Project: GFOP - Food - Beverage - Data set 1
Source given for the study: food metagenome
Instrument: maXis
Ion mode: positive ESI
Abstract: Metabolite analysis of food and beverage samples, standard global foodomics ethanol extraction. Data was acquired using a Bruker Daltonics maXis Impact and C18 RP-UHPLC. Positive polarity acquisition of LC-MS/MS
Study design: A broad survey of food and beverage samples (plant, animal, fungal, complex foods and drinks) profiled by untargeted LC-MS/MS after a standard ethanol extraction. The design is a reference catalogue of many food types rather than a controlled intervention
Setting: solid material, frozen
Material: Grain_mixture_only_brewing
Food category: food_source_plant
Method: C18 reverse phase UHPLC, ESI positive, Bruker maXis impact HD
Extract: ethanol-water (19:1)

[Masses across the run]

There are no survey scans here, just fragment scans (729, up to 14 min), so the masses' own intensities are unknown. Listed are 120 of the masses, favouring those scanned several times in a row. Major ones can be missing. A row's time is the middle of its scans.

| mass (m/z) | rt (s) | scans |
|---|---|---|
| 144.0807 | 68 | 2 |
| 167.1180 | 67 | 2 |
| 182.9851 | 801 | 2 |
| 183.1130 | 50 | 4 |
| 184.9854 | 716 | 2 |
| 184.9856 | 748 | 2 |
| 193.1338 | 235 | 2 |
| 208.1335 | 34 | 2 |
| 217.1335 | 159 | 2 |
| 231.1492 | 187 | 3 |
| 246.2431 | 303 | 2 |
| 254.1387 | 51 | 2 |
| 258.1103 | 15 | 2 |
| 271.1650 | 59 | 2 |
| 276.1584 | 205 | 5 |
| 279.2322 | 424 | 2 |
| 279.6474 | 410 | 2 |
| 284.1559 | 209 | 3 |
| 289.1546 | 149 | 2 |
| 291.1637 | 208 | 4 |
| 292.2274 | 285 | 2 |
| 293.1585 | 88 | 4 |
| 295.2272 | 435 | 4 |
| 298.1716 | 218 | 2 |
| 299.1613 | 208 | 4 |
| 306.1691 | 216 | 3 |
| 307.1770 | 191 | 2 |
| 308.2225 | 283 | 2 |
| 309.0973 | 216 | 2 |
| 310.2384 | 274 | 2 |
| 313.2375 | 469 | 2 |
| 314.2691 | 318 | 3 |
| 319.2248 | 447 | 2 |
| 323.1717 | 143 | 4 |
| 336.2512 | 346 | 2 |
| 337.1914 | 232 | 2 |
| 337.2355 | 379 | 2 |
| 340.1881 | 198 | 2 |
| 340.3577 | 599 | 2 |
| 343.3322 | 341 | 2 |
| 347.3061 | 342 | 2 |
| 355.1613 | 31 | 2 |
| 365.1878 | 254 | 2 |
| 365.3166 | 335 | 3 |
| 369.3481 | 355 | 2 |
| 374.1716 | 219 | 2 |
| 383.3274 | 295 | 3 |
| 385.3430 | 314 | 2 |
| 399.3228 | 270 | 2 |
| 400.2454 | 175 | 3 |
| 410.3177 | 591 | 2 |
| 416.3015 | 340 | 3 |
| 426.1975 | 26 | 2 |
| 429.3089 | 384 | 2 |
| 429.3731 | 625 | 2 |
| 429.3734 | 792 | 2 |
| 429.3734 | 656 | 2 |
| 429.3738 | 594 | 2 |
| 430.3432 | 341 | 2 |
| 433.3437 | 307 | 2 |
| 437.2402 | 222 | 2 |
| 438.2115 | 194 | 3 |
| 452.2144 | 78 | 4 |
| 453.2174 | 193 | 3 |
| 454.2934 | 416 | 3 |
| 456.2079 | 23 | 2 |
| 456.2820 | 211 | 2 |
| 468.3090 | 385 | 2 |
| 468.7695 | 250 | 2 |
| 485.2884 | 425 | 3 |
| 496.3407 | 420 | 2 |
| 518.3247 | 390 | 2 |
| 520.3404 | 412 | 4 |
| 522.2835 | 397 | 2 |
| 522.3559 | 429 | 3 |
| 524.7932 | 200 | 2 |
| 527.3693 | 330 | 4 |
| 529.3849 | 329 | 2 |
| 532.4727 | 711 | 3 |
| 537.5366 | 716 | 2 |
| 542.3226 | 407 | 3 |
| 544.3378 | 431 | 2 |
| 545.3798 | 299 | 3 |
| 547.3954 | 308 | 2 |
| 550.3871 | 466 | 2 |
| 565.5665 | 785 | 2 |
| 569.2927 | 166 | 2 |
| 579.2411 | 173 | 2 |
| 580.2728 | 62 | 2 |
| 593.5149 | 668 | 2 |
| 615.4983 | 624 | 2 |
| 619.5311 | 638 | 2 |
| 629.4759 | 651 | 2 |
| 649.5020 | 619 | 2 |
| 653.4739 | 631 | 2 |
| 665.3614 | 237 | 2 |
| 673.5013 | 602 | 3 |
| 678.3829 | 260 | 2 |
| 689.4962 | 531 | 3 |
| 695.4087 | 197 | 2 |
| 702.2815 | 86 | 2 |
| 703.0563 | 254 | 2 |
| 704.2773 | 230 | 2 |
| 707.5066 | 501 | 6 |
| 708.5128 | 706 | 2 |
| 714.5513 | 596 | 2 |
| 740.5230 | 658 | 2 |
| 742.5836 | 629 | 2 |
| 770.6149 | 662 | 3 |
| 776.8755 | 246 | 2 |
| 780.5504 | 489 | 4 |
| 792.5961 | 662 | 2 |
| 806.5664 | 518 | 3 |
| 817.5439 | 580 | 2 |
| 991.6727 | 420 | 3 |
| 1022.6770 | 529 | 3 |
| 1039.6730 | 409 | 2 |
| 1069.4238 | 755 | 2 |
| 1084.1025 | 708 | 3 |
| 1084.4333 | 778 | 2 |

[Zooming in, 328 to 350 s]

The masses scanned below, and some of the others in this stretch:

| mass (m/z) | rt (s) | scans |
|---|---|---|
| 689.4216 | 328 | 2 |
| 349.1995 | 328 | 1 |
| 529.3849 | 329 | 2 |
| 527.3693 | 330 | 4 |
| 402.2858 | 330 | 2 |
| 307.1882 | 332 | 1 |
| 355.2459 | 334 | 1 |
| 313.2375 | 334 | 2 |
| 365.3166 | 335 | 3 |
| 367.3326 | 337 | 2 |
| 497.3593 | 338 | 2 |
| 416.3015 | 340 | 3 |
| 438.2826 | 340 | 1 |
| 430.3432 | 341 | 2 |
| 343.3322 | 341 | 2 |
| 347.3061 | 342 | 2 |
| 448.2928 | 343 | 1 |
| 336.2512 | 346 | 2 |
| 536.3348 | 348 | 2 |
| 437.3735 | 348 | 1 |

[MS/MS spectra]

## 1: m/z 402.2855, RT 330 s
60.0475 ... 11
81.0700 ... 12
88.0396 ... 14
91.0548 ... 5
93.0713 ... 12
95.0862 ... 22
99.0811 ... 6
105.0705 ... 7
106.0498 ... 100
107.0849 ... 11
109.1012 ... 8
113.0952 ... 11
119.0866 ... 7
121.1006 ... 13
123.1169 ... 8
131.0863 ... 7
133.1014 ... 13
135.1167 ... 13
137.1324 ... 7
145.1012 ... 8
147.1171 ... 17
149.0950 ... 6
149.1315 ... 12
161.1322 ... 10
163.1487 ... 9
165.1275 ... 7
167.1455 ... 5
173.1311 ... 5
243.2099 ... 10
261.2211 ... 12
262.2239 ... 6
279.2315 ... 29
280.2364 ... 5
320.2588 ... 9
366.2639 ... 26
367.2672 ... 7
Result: Likely formula C21H39NO6 ([M+H]+, ion C21H40NO6+). Estimated probability 0.99. Class: Carboxylic acids and derivatives.
Peak formulas, by exact mass:
81.0700 C6H9+
88.0396 C3H6NO2+
91.0548 C7H7+
95.0862 C7H11+
99.0811 C6H11O+
105.0705 C8H9+
106.0498 C3H8NO3+
107.0849 C8H11+
109.1012 C8H13+
119.0866 C9H11+
121.1006 C9H13+
123.1169 C9H15+
131.0863 C10H11+
133.1014 C10H13+
135.1167 C10H15+
137.1324 C10H17+
145.1012 C11H13+
147.1171 C11H15+
161.1322 C12H17+
163.1487 C12H19+
165.1275 C11H17O+
261.2211 C18H29O+
279.2315 C18H31O2+ (C3H9NO4 lost)
320.2588 C20H34NO2+
366.2639 C21H36NO4+ (2 H2O lost)

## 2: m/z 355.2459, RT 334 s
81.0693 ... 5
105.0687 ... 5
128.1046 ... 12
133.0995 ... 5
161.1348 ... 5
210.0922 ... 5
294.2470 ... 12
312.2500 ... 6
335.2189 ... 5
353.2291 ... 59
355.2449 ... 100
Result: Tentative composition C18H36NaO5+. Another ion of the same compound would help confirm this.

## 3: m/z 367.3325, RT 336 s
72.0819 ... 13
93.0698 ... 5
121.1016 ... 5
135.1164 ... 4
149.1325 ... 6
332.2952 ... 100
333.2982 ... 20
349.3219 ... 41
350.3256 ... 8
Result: Tentative composition C22H43N2O2+. Estimated probability 0.89.
Peak formulas, by exact mass:
72.0819 C4H10N+
93.0698 C7H9+
121.1016 C9H13+
135.1164 C10H15+
149.1325 C11H17+
332.2952 C22H38NO+ (H2O + NH3 lost)
349.3219 C22H41N2O+ (H2O lost)

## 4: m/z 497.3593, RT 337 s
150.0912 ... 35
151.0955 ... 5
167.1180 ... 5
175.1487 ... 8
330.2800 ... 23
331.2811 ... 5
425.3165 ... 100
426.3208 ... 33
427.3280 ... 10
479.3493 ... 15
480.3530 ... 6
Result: Tentative composition C27H49N2O6+. Estimated probability 0.54.
Peak formulas, by exact mass:
150.0912 C9H12NO+
167.1180 C9H15N2O+
175.1487 C13H19+
330.2800 C22H36NO+ (C5H13NO5 lost)
425.3165 C27H41N2O2+
479.3493 C27H47N2O5+ (H2O lost)

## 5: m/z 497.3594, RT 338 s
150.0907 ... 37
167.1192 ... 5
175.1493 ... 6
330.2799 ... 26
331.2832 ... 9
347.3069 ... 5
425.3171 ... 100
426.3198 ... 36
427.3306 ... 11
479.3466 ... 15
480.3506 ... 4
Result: Tentative composition C27H49N2O6+. Estimated probability 0.54.
Peak formulas, by exact mass:
150.0907 C9H12NO+
175.1493 C13H19+
330.2799 C22H36NO+ (C5H13NO5 lost)
347.3069 C22H39N2O+ (C5H10O5 lost)
425.3171 C27H41N2O2+
479.3466 C27H47N2O5+ (H2O lost)

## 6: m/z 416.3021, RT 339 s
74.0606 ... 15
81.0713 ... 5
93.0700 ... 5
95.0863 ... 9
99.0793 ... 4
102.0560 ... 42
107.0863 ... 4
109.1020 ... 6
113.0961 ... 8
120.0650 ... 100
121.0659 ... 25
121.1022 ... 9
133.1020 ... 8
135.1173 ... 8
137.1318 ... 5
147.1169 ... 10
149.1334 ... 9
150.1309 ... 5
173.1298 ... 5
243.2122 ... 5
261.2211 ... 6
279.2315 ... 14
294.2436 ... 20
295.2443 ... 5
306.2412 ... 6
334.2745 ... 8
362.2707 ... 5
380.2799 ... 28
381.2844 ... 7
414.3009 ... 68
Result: Likely formula C22H41NO6 ([M+H]+, ion C22H42NO6+). Estimated probability 0.88.
Peak formulas, by exact mass:
74.0606 C3H8NO+
93.0700 C7H9+
95.0863 C7H11+
102.0560 C4H8NO2+
107.0863 C8H11+
109.1020 C8H13+
113.0961 C7H13O+
120.0650 C4H10NO3+
121.1022 C9H13+
133.1020 C10H13+
135.1173 C10H15+
137.1318 C10H17+
147.1169 C11H15+
149.1334 C11H17+
279.2315 C18H31O2+ (C4H11NO4 lost)
294.2436 C18H32NO2+ (C4H10O4 lost)
334.2745 C21H36NO2+
362.2707 C22H36NO3+ (3 H2O lost)
380.2799 C22H38NO4+ (2 H2O lost)

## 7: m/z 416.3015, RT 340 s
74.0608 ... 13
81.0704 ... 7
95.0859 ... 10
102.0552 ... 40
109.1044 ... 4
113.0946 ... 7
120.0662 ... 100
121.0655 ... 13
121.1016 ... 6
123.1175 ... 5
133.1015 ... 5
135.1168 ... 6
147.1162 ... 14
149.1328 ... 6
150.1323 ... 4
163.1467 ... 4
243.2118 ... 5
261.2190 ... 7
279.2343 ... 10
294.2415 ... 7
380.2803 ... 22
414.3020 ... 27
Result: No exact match. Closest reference: FA 18:2 amide of threonine ([M+H]+ 382.2952), shifted by +34.0055 (+H2O2). Formula C22H41NO6, [M+H]+. Treat the relationship as a lead only.
Peak formulas, by exact mass:
81.0704 C6H9+
95.0859 C7H11+
102.0552 C4H8NO2+
120.0662 C4H10NO3+
121.0655 C8H9O+
121.1016 C9H13+
123.1175 C9H15+
133.1015 C10H13+
135.1168 C10H15+
147.1162 C11H15+
149.1328 C11H17+

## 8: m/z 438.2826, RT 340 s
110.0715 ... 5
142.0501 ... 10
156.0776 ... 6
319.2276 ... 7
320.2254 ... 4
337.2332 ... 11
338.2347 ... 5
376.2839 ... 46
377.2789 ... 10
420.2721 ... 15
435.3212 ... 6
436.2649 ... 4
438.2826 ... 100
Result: Elutes with scan 6, and together they fit one molecule, C22H41NO6, as [M+H]+ there and [M+Na]+ here. That would make the ion C22H41NNaO6+.
Peak formulas, by exact mass:
142.0501 C6H8NO3+
319.2276 C20H31O3+
376.2839 C21H39NNaO3+ (CH2O3 lost)
420.2721 C22H39NNaO5+ (H2O lost)
438.2826 C22H41NNaO6+ (precursor)
Chance of each structure for C22H41NO6 [M+Na]+:
CC(O)C(NC(=O)CCCCCCCC1OC1CCCCCCCCO)C(=O)O (in silico), p=7%
CC(O)C(NC(=O)CCCCCCCCCCCCCCCCC(=O)O)C(=O)O (in silico), p=6%
not listed, p=87%

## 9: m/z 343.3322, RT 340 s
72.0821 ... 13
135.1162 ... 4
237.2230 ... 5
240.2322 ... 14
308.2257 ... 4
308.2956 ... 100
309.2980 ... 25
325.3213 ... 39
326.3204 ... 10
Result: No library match. Candidate ion formulas, none certain: C20H43N2O2+, score 0.89. Top candidate: [M+H]+ of C20H42N2O2. Under C20H43N2O2+: fragment formulas: 325.3213 C20H41N2O+, 308.2956 C20H38NO+, 240.2322 C15H30NO+, 135.1162 C10H15+. Losses from the precursor: H2O to 325.3213, H2O + NH3 to 308.2956.

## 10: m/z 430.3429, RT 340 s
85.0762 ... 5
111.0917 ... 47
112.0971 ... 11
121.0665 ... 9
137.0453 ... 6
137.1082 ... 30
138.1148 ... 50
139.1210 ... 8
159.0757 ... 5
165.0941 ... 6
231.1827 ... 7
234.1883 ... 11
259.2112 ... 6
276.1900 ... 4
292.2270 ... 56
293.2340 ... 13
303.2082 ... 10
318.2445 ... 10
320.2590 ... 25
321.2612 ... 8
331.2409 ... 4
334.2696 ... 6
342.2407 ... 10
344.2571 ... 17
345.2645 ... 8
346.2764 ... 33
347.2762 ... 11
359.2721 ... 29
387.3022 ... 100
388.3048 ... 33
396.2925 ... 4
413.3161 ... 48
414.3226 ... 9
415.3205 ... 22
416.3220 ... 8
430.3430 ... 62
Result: Tentative composition C26H44N3O2+. Estimated probability 0.64.
Peak formulas, by exact mass:
85.0762 C4H9N2+
111.0917 C6H11N2+
137.1082 C8H13N2+
292.2270 C18H30NO2+ (C8H14N2 lost)
303.2082 C18H27N2O2+ (C8H17N lost)
318.2445 C20H32NO2+ (C6H12N2 lost)
320.2590 C20H34NO2+ (C6H10N2 lost)
387.3022 C24H39N2O2+ (C2H5N lost)
413.3161 C26H41N2O2+ (NH3 lost)
415.3205 C25H41N3O2+•
430.3430 C26H44N3O2+ (precursor)

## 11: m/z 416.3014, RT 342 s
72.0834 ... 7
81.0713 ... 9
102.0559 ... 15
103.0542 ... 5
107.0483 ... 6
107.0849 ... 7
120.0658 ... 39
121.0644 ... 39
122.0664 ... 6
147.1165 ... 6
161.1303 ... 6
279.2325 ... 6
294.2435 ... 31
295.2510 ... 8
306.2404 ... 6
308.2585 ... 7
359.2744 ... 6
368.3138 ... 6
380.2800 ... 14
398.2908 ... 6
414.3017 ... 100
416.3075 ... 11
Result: Tentative composition C22H42NO6+. Estimated probability 0.56.
Peak formulas, by exact mass:
102.0559 C4H8NO2+
103.0542 C8H7+
107.0483 C7H7O+
107.0849 C8H11+
120.0658 C4H10NO3+
121.0644 C8H9O+
147.1165 C11H15+
279.2325 C18H31O2+ (C4H11NO4 lost)
294.2435 C18H32NO2+ (C4H10O4 lost)
308.2585 C19H34NO2+ (C3H8O4 lost)
380.2800 C22H38NO4+ (2 H2O lost)
398.2908 C22H40NO5+ (H2O lost)

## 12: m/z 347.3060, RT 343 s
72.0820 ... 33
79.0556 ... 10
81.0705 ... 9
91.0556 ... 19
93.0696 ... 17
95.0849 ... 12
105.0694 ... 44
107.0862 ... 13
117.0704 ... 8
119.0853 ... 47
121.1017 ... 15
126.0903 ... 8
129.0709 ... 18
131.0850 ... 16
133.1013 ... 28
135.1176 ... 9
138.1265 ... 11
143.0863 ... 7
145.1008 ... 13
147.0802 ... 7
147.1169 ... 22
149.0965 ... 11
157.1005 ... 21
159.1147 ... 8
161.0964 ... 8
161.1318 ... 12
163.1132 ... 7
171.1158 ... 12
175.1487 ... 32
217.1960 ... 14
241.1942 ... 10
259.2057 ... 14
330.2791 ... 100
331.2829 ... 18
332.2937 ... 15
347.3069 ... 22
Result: The ion is C22H39N2O+. Estimated probability 0.99.
Peak formulas, by exact mass:
81.0705 C6H9+
93.0696 C7H9+
95.0849 C7H11+
105.0694 C8H9+
107.0862 C8H11+
117.0704 C9H9+
119.0853 C9H11+
121.1017 C9H13+
129.0709 C10H9+
131.0850 C10H11+
133.1013 C10H13+
135.1176 C10H15+
143.0863 C11H11+
145.1008 C11H13+
147.0802 C10H11O+
147.1169 C11H15+
149.0965 C10H13O+ (C12H26N2 lost)
157.1005 C12H13+
161.0964 C11H13O+ (C11H26N2 lost)
161.1318 C12H17+ (C10H22N2O lost)
175.1487 C13H19+ (C9H20N2O lost)
217.1960 C16H25+ (C6H14N2O lost)
259.2057 C18H27O+ (C4H12N2 lost)
330.2791 C22H36NO+ (NH3 lost)
347.3069 C22H39N2O+ (precursor)

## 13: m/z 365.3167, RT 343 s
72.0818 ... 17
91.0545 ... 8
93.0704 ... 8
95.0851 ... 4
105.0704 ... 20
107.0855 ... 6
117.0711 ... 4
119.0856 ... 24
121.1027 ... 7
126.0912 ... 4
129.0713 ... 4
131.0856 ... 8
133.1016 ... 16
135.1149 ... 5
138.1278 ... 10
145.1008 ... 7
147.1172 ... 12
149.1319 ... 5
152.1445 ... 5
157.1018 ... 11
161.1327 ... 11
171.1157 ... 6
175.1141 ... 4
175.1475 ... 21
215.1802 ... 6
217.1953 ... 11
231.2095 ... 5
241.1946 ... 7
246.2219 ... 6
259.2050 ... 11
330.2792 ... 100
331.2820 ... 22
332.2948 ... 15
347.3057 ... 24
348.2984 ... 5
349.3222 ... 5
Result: A weak lead: FA 18:3;O amide of putrescine, C22H40N2O2, [M+H]+. Estimated probability 0.87.
Peak formulas, by exact mass:
72.0818 C4H10N+
91.0545 C7H7+
93.0704 C7H9+
95.0851 C7H11+
105.0704 C8H9+
107.0855 C8H11+
117.0711 C9H9+
119.0856 C9H11+
126.0912 C7H12NO+
131.0856 C10H11+
133.1016 C10H13+
138.1278 C9H16N+
145.1008 C11H13+
147.1172 C11H15+
149.1319 C11H17+
152.1445 C10H18N+
157.1018 C12H13+
161.1327 C12H17+
175.1475 C13H19+ (C9H22N2O2 lost)
217.1953 C16H25+ (C6H16N2O2 lost)
246.2219 C17H28N+ (C5H13NO2 lost)
330.2792 C22H36NO+ (H2O + NH3 lost)
347.3057 C22H39N2O+ (H2O lost)

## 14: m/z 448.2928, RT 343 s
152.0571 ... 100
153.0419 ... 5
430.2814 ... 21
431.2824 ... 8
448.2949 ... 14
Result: Likely formula C23H37N5O4 ([M+H]+, ion C23H38N5O4+). Estimated probability 0.80.
Peak formulas, by exact mass:
152.0571 C5H6N5O+
430.2814 C23H36N5O3+ (H2O lost)
448.2949 C23H38N5O4+ (precursor)
Chance of each structure for C23H37N5O4 [M+H]+:
O=C(O)CCCCCCCCCCCCCCCCC(=O)Nc1nc2[nH]cnc2c(=O)[nH]1 (in silico), p=18%
not listed, p=82%

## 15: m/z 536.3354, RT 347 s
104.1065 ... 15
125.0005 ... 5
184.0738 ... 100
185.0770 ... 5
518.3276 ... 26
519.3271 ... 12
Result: Likely formula C26H50NO8P ([M+H]+, ion C26H51NO8P+). Estimated probability 0.80. Class: Glycerophospholipids.
Peak formulas, by exact mass:
104.1065 C5H14NO+
125.0005 C2H6O4P+
184.0738 C5H15NO4P+

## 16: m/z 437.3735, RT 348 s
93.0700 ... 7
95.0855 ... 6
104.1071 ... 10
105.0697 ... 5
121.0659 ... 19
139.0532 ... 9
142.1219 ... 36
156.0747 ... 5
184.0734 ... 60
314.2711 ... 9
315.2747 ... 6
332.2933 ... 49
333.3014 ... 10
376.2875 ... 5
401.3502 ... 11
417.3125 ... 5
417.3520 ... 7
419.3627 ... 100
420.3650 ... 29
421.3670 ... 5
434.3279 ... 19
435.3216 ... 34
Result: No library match. No confident formula. Losses from the precursor: H2O to 419.3627. Low-mass fragments fit 104.1071 C5H14NO+, 95.0855 C7H11+, 93.0700 C7H9+.

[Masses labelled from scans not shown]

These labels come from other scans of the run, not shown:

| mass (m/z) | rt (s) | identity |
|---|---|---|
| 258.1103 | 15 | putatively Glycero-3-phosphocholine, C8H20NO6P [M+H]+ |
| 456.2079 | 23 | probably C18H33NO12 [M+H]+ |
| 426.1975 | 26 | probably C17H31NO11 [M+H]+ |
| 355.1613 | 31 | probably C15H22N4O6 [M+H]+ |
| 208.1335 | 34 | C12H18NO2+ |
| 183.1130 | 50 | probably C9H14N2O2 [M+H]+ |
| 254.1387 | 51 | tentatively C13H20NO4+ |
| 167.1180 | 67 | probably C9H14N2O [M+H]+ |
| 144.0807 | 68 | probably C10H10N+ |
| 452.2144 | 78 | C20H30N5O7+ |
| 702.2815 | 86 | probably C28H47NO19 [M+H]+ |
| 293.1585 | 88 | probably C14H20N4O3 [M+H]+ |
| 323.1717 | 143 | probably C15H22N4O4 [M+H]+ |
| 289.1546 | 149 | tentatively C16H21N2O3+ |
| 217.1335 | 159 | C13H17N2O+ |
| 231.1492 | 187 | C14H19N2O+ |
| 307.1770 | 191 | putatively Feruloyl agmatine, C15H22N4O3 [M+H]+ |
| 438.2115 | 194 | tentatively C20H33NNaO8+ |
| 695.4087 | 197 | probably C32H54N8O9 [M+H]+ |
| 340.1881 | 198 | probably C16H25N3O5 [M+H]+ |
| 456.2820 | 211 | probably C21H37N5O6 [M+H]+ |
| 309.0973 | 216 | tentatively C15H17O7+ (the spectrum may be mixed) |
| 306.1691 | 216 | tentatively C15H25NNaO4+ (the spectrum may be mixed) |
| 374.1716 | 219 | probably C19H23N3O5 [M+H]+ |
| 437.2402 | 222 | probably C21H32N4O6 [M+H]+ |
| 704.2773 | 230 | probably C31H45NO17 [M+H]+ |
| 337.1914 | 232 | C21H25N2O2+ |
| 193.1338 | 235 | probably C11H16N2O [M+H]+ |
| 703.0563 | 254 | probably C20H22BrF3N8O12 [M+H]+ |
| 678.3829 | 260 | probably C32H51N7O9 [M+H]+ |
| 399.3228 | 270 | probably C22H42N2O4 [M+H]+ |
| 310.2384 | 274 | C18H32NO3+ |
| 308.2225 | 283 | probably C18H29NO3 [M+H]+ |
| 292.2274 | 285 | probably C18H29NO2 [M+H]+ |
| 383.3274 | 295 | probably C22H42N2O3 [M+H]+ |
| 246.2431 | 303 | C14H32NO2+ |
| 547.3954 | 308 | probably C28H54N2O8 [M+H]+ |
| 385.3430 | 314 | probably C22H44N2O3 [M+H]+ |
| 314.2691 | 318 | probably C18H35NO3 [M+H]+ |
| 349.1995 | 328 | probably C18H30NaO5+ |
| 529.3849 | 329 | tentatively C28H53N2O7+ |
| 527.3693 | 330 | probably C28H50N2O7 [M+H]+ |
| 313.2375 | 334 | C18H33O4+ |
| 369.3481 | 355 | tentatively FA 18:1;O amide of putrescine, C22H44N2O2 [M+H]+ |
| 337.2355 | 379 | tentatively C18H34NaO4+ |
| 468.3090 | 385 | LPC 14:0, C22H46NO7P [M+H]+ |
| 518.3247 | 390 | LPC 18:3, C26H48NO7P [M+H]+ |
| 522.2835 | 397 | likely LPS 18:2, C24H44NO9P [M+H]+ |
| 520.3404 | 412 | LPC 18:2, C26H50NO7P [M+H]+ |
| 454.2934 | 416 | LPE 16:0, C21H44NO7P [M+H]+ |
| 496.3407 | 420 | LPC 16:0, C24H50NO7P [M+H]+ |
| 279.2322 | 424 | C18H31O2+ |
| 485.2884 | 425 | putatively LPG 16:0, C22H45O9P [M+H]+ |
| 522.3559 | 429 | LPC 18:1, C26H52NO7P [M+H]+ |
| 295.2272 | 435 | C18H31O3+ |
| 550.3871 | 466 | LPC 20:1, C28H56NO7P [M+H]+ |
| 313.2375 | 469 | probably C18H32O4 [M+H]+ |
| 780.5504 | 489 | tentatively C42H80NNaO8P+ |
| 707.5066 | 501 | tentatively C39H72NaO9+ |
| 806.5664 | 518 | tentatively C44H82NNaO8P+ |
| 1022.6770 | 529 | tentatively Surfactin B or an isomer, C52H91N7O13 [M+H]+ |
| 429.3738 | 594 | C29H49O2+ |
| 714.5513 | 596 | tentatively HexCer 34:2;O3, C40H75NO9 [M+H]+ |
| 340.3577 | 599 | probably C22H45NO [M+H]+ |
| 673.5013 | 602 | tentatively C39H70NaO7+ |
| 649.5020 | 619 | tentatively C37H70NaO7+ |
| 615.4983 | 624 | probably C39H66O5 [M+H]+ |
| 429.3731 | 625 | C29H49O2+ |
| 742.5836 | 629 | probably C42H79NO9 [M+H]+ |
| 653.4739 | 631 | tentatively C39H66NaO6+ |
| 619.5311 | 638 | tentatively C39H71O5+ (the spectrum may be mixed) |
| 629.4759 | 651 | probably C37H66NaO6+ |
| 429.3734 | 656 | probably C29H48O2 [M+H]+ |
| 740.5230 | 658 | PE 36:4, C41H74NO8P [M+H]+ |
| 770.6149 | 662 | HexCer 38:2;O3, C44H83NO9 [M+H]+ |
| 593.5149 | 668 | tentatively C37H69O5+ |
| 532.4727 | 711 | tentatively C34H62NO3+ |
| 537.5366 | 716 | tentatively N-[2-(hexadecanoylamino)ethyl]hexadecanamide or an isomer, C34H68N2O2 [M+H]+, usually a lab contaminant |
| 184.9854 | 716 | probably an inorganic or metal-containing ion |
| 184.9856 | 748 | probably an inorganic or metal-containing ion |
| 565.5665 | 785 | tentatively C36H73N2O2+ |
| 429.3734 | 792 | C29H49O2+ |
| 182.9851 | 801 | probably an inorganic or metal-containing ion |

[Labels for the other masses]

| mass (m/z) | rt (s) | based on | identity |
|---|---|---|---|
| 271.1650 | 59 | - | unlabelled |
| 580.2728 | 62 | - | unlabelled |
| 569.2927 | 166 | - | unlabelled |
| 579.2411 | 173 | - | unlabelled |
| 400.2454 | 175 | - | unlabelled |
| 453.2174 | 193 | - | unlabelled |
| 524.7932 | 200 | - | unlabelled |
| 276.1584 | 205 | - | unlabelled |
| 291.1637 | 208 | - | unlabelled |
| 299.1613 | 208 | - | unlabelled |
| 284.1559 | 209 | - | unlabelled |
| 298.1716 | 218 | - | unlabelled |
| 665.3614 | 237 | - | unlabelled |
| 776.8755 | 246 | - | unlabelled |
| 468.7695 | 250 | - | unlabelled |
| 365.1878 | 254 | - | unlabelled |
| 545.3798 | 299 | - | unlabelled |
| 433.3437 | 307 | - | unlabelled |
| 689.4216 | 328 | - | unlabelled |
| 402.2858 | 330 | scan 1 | probably C21H39NO6 [M+H]+ |
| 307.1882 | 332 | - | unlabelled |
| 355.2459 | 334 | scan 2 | tentatively C18H36NaO5+ |
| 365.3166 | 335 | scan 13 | tentatively FA 18:3;O amide of putrescine, C22H40N2O2 [M+H]+ |
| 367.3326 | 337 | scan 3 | tentatively C22H43N2O2+ |
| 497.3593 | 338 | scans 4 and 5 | tentatively C27H49N2O6+ |
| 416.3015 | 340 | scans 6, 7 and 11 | probably C22H41NO6 [M+H]+ |
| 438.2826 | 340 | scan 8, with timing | probably [M+Na]+ of the molecule that gives 416.3015 (C22H41NO6) |
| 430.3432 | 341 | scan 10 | tentatively C26H44N3O2+ |
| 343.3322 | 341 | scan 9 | unlabelled |
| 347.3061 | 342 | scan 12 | C22H39N2O+ |
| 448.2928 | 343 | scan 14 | probably C23H37N5O4 [M+H]+ |
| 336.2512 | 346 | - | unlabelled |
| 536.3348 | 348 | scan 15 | probably C26H50NO8P [M+H]+ |
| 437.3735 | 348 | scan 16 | unlabelled |
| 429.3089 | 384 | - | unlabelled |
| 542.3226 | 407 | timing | probably [M+Na]+ of the molecule that gives 520.3404 (LPC 18:2) |
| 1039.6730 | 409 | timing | probably [2M+H]+ of the molecule that gives 520.3404 (LPC 18:2) |
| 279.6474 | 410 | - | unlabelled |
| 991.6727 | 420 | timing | probably [2M+H]+ of the molecule that gives 496.3407 (LPC 16:0) |
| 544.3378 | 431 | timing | probably [M+Na]+ of the molecule that gives 522.3559 (LPC 18:1) |
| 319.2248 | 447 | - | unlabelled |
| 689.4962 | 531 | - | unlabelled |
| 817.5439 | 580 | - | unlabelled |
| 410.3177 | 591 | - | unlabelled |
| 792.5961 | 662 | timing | probably [M+Na]+ of the molecule that gives 770.6149 (HexCer 38:2;O3) |
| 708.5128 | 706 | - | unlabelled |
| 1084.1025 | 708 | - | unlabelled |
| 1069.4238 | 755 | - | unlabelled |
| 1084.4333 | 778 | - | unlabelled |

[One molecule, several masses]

- At 340 s, 2 masses probably come from one molecule, C22H41NO6: 416.3015 [M+H]+ and 438.2826 [M+Na]+.
- At 412 s, 3 masses probably come from one molecule, LPC 18:2 (C26H50NO7P): 520.3404 [M+H]+, 542.3226 [M+Na]+ and 1039.6730 [2M+H]+.
- At 420 s, 2 masses probably come from one molecule, LPC 16:0 (C24H50NO7P): 496.3407 [M+H]+ and 991.6727 [2M+H]+.
- At 429 s, 2 masses probably come from one molecule, LPC 18:1 (C26H52NO7P): 522.3559 [M+H]+ and 544.3378 [M+Na]+.
- At 662 s, 2 masses probably come from one molecule, HexCer 38:2;O3 (C44H83NO9): 770.6149 [M+H]+ and 792.5961 [M+Na]+.